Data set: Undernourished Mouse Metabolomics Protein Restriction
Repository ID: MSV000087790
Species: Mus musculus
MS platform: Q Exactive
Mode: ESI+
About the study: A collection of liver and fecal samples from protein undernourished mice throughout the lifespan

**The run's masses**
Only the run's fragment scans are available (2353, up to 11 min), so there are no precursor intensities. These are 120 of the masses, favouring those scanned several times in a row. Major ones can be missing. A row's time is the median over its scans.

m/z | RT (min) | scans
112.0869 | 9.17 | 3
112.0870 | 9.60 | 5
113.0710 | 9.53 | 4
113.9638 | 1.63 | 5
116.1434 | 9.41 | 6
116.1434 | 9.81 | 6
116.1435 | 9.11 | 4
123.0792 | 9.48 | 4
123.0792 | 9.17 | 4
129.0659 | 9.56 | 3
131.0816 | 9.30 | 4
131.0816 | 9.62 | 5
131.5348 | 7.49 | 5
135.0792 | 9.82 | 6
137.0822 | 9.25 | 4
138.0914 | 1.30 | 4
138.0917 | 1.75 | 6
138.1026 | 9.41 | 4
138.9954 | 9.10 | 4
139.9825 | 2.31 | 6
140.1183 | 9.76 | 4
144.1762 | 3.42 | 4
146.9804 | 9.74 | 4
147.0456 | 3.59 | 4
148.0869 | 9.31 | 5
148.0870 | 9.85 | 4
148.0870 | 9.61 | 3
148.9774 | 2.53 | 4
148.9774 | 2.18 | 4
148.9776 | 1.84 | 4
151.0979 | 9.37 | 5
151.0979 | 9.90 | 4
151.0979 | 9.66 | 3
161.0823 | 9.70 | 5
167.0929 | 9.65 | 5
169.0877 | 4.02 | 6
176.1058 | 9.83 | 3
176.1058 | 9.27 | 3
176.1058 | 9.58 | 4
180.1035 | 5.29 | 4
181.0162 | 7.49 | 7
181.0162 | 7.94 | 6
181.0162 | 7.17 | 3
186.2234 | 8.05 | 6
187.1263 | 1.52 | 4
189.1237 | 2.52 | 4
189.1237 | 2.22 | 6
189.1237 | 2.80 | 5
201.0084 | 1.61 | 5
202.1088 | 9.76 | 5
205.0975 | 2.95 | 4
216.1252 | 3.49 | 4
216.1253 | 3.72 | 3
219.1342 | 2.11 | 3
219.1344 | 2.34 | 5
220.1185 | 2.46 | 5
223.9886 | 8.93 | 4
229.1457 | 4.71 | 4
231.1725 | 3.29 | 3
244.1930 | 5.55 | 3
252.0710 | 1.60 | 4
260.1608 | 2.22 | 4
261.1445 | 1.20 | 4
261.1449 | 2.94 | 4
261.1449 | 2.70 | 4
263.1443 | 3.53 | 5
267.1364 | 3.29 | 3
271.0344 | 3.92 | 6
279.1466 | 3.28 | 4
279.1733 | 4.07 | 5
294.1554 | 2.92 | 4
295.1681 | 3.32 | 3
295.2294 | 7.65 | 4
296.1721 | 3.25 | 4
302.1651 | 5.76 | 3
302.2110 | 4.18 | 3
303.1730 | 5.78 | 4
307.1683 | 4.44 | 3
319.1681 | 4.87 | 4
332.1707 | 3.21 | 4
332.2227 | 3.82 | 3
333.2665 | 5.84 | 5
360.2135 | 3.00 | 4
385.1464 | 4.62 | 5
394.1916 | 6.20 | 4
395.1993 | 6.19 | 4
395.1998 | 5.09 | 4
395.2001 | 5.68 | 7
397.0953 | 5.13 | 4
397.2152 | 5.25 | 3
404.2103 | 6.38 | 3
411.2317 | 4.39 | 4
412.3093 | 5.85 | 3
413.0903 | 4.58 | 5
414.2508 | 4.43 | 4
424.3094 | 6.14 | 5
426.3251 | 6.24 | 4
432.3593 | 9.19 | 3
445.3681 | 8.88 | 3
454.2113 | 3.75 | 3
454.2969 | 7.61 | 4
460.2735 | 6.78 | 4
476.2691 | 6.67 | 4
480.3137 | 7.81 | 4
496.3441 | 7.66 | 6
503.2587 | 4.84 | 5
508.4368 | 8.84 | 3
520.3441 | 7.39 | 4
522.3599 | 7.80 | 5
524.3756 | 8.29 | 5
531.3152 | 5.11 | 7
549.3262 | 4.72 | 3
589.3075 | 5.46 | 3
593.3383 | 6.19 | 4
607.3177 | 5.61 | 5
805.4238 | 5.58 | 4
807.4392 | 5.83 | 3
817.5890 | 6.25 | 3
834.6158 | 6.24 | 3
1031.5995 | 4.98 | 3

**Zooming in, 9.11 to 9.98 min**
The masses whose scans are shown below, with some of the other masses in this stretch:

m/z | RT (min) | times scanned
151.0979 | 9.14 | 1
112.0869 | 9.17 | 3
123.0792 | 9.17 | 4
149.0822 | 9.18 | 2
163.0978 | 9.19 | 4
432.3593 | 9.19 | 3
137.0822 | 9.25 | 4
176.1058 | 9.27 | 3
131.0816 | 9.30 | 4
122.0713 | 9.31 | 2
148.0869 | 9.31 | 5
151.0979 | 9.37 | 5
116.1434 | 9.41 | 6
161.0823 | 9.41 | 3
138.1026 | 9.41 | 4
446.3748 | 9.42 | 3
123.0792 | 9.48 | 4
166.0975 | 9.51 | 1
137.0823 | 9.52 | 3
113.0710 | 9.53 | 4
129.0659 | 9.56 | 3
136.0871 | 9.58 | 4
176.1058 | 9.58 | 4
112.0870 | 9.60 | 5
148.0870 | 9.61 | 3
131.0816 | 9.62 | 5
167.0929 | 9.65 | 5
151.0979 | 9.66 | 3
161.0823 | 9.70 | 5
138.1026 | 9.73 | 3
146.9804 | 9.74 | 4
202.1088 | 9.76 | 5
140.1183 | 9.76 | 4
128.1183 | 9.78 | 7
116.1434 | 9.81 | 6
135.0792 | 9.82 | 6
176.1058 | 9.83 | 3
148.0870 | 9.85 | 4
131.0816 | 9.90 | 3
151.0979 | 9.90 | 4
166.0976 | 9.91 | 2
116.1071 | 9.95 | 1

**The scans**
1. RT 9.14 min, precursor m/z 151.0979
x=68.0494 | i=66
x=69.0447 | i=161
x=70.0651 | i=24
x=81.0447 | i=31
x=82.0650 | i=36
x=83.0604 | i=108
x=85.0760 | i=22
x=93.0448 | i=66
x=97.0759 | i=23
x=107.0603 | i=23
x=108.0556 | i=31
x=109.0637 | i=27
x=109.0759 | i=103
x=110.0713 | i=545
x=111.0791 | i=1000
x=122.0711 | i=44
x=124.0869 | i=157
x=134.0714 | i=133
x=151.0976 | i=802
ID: Tentative composition C6H15O4+. This spectrum alone may not be enough to confirm it. Much of the strong signal is not assigned to this ion.

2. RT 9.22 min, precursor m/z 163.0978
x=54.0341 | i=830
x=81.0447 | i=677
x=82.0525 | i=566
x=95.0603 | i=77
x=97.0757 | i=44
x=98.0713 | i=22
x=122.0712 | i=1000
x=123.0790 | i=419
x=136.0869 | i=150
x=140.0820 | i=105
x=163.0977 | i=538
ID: Possibly a dimer of the ion at 82.0525. Losses from the precursor: HCN to 136.0869. By mass alone: 95.0603 C5H7N2+, 81.0447 C4H5N2+, 54.0341 C3H4N+. Formula: undetermined. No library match.

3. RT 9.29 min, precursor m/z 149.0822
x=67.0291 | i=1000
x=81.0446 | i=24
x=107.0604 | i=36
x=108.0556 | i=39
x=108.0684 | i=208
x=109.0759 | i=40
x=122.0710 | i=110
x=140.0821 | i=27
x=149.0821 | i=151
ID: Losses from the precursor: HCN to 122.0710. By mass alone: 67.0291 C3H3N2+. Formula: undetermined. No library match.

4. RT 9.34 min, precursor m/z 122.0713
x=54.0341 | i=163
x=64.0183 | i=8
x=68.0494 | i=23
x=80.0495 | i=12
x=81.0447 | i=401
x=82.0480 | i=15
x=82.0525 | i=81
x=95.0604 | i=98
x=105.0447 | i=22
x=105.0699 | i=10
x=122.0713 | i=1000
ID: Ion formula C6H8N3+; adduct and structure open. Estimated probability 1.00.
Peaks: 122.0713 C6H8N3+ precursor; 105.0447 C6H5N2+; 95.0604 C5H7N2+; 81.0447 C4H5N2+; 68.0494 C4H6N+; 54.0341 C3H4N+

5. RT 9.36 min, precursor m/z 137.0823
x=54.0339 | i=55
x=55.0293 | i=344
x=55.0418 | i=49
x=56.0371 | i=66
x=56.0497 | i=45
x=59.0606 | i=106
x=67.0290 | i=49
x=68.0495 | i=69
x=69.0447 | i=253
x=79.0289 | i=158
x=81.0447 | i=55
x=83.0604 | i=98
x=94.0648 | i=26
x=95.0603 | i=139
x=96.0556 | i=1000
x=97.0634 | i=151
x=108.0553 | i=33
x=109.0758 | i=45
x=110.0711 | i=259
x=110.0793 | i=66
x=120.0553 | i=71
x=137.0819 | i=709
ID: Ion formula C6H9N4+; adduct and structure open. Estimated probability 1.00.
Peaks: 137.0819 C6H9N4+ precursor; 96.0556 C4H6N3+; 95.0603 C5H7N2+; 83.0604 C4H7N2+; 81.0447 C4H5N2+; 79.0289 C4H3N2+; 69.0447 C3H5N2+; 68.0495 C4H6N+; 67.0290 C3H3N2+; 59.0606 C2H7N2+; 56.0497 C3H6N+; 55.0293 C2H3N2+; 54.0339 C3H4N+

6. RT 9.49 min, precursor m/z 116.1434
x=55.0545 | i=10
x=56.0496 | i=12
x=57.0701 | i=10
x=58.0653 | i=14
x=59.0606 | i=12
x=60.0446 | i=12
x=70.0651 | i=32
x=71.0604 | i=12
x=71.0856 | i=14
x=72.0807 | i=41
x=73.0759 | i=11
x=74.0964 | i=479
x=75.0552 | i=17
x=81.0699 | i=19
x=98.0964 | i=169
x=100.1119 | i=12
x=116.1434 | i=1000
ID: C7H18N+; most likely C7H17N as [M+H]+. No structure assigned. Estimated probability 0.98. Likely class: Organonitrogen compounds.
Peaks: 116.1434 C7H18N+ precursor; 74.0964 C4H12N+; 72.0807 C4H10N+
Candidates for C7H17N [M+H]+, with the chance of each: N,N-diethylpropan-2-amine, CCN(CC)C(C)C: 10%; CCCN(CC)CC: 6%; other: 84%

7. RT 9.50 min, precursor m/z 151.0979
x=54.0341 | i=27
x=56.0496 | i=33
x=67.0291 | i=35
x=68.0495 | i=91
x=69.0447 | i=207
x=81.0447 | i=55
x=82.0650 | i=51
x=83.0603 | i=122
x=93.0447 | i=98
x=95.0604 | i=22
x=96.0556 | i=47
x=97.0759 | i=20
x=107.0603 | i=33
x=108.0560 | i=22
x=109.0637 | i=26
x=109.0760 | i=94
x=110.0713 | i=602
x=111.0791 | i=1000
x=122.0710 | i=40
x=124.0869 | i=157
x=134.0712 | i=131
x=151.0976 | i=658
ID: Ion formula C7H11N4+; adduct and structure open. Estimated probability 0.99.
Peaks: 151.0976 C7H11N4+ precursor; 110.0713 C5H8N3+; 109.0760 C6H9N2+; 96.0556 C4H6N3+; 93.0447 C5H5N2+; 83.0603 C4H7N2+; 82.0650 C5H8N+; 81.0447 C4H5N2+; 69.0447 C3H5N2+; 68.0495 C4H6N+

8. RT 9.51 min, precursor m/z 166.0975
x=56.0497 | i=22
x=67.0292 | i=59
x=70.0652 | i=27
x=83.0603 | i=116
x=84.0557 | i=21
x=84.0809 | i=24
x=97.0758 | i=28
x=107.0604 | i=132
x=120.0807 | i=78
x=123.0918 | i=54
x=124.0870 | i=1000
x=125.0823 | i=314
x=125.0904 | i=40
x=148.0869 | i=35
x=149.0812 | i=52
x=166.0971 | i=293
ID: Losses from the precursor: C2H2O to 124.0870. By mass alone: 124.0870 C6H10N3+, 123.0918 C7H11N2+, 107.0604 C6H7N2+, 83.0603 C4H7N2+, 67.0292 C3H3N2+. Formula: undetermined. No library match.

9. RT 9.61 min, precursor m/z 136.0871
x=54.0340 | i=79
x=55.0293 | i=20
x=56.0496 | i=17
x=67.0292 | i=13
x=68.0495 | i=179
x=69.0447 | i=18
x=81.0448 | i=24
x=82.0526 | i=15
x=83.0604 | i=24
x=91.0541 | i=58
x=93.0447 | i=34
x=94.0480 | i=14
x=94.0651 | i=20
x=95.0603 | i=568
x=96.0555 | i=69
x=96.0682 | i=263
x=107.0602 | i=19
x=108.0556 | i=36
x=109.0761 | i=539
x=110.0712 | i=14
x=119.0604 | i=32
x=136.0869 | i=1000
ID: Ion formula C7H10N3+; adduct and structure open. Estimated probability 1.00.
Peaks: 136.0869 C7H10N3+ precursor; 119.0604 C7H7N2+; 109.0761 C6H9N2+; 108.0556 C5H6N3+; 96.0555 C4H6N3+; 95.0603 C5H7N2+; 93.0447 C5H5N2+; 83.0604 C4H7N2+; 81.0448 C4H5N2+; 68.0495 C4H6N+; 54.0340 C3H4N+

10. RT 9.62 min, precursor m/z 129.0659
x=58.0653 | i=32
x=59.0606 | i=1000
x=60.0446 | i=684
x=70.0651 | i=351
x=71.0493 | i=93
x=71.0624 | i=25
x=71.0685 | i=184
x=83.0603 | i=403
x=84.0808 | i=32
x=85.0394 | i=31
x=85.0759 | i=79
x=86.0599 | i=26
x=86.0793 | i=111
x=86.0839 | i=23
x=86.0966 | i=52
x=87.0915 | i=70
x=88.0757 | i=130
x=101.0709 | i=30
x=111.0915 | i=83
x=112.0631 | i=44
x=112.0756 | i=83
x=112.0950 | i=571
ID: Losses from the precursor: CH2O2 to 83.0603. By mass alone: 85.0759 C4H9N2+, 83.0603 C4H7N2+, 70.0651 C4H8N+, 60.0446 C2H6NO+, 59.0606 C2H7N2+. Commonly read as 70.0651 (proline immonium), though other structures fit. Formula: undetermined. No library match.

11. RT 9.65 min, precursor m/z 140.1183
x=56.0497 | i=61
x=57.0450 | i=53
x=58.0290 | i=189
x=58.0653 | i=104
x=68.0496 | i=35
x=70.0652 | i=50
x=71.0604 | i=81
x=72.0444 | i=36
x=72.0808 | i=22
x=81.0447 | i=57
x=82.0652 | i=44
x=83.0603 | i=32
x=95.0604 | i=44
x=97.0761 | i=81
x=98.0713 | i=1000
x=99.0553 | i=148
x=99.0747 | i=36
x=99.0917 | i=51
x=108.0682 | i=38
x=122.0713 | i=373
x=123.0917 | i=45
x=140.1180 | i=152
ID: Ion formula C7H14N3+; adduct and structure open. Estimated probability 1.00.
Peaks: 140.1180 C7H14N3+ precursor; 123.0917 C7H11N2+; 99.0917 C5H11N2+; 98.0713 C4H8N3+; 97.0761 C5H9N2+; 95.0604 C5H7N2+; 82.0652 C5H8N+; 81.0447 C4H5N2+; 71.0604 C3H7N2+; 70.0652 C4H8N+; 58.0653 C3H8N+; 57.0450 C2H5N2+; 56.0497 C3H6N+

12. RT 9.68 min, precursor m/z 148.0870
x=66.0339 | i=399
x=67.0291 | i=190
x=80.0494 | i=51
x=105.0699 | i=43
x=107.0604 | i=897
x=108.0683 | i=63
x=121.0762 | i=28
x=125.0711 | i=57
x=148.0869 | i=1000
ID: Ion formula C8H10N3+; adduct and structure open. Estimated probability 1.00.
Peaks: 148.0869 C8H10N3+ precursor; 107.0604 C6H7N2+; 80.0494 C5H6N+; 67.0291 C3H3N2+; 66.0339 C4H4N+

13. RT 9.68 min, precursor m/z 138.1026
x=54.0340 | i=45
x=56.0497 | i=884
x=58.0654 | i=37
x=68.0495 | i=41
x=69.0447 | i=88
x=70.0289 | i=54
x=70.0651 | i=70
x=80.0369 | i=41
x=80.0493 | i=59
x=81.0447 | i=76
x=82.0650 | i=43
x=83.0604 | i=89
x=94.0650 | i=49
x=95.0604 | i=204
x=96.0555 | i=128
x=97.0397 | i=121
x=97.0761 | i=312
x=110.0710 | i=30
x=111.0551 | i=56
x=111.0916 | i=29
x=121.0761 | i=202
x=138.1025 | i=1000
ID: Ion formula C7H12N3+; adduct and structure open. Estimated probability 1.00.
Peaks: 138.1025 C7H12N3+ precursor; 121.0761 C7H9N2+; 97.0761 C5H9N2+; 96.0555 C4H6N3+; 95.0604 C5H7N2+; 94.0650 C6H8N+; 83.0604 C4H7N2+; 82.0650 C5H8N+; 81.0447 C4H5N2+; 80.0493 C5H6N+; 70.0651 C4H8N+; 69.0447 C3H5N2+; 68.0495 C4H6N+; 58.0654 C3H8N+; 56.0497 C3H6N+; 54.0340 C3H4N+

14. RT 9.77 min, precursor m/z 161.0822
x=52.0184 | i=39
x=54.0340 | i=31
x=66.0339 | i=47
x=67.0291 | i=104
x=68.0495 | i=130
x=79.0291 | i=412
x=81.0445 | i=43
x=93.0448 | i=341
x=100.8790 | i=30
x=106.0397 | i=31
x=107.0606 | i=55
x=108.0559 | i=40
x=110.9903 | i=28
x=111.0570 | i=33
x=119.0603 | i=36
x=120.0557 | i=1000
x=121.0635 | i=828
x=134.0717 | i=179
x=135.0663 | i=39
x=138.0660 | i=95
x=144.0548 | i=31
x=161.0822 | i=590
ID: Ion formula C8H9N4+; adduct and structure open. Estimated probability 0.92.
Peaks: 161.0822 C8H9N4+ precursor; 134.0717 C7H8N3+; 121.0635 C6H7N3+•; 120.0557 C6H6N3+; 107.0606 C6H7N2+; 93.0448 C5H5N2+; 81.0445 C4H5N2+; 79.0291 C4H3N2+; 68.0495 C4H6N+; 67.0291 C3H3N2+; 66.0339 C4H4N+

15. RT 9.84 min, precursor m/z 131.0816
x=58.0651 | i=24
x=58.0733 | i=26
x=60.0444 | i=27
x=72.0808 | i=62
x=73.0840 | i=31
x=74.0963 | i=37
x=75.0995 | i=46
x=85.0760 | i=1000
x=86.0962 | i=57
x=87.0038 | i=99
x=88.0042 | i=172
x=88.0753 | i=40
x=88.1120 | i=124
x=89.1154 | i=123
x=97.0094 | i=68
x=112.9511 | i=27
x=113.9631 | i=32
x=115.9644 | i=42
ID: C5H11N2O2+; most likely C5H10N2O2 as [M+H]+. No structure assigned. Estimated probability 0.92. Likely class: Carboxylic acids and derivatives.
Peaks: 85.0760 C4H9N2+; 72.0808 C4H10N+
Candidates for C5H10N2O2 [M+H]+, with the chance of each: O=C(O)C1CCCNN1: 15%; 1-amino-l-proline, NN1CCCC1C(=O)O: 10%; piperazine-2-carboxylic acid, O=C(O)C1CNCCN1: 8%; other: 67%

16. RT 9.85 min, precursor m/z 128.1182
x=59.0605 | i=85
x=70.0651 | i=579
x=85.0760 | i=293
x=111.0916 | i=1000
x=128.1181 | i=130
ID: Losses from the precursor: NH3 to 111.0916. By mass alone: 85.0760 C4H9N2+, 70.0651 C4H8N+, 59.0605 C2H7N2+. Commonly read as 70.0651 (proline immonium), though other structures fit. Formula: undetermined. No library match.

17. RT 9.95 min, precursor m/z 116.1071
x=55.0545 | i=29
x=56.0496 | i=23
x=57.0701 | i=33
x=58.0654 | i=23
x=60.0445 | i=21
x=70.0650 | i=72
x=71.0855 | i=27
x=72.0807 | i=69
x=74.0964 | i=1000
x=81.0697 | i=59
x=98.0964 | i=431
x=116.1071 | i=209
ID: Ion formula C6H14NO+; adduct and structure open. Estimated probability 1.00.
Peaks: 116.1071 C6H14NO+ precursor; 98.0964 C6H12N+; 81.0697 C6H9+; 74.0964 C4H12N+; 72.0807 C4H10N+; 70.0650 C4H8N+

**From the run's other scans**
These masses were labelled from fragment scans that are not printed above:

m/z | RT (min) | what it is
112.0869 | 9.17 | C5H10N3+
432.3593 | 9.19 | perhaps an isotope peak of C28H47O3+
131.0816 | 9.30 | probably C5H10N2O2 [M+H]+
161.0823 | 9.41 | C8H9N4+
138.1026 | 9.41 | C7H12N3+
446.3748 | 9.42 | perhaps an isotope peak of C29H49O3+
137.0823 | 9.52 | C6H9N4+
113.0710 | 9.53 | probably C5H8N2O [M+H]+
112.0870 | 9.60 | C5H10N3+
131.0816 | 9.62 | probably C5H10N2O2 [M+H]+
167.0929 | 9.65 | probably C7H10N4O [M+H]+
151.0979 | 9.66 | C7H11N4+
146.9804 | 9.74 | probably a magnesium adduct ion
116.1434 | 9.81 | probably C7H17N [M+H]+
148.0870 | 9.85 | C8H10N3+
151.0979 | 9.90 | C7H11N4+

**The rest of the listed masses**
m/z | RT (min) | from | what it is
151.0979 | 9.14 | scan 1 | tentatively C6H15O4+ (the spectrum may be mixed)
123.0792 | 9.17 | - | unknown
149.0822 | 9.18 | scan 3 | unknown
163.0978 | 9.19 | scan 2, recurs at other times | unknown (perhaps background, or a peak's tail)
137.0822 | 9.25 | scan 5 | C6H9N4+
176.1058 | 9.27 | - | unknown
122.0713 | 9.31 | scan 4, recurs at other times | C6H8N3+ (perhaps background, or a peak's tail)
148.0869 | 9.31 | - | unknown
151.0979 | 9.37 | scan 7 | C7H11N4+
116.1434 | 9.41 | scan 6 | probably C7H17N [M+H]+
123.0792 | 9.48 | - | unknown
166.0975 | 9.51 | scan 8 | unknown
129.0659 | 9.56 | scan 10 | unknown
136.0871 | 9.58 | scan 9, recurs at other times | C7H10N3+ (perhaps background, or a peak's tail)
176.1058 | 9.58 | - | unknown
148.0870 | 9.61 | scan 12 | C8H10N3+
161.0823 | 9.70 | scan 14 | C8H9N4+
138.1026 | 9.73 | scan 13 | C7H12N3+
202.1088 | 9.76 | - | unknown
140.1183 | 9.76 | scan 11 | C7H14N3+
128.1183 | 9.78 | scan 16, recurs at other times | unknown (perhaps background, or a peak's tail)
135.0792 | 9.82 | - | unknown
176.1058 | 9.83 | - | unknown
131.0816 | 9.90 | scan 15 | probably C5H10N2O2 [M+H]+
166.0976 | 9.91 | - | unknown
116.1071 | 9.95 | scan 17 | C6H14NO+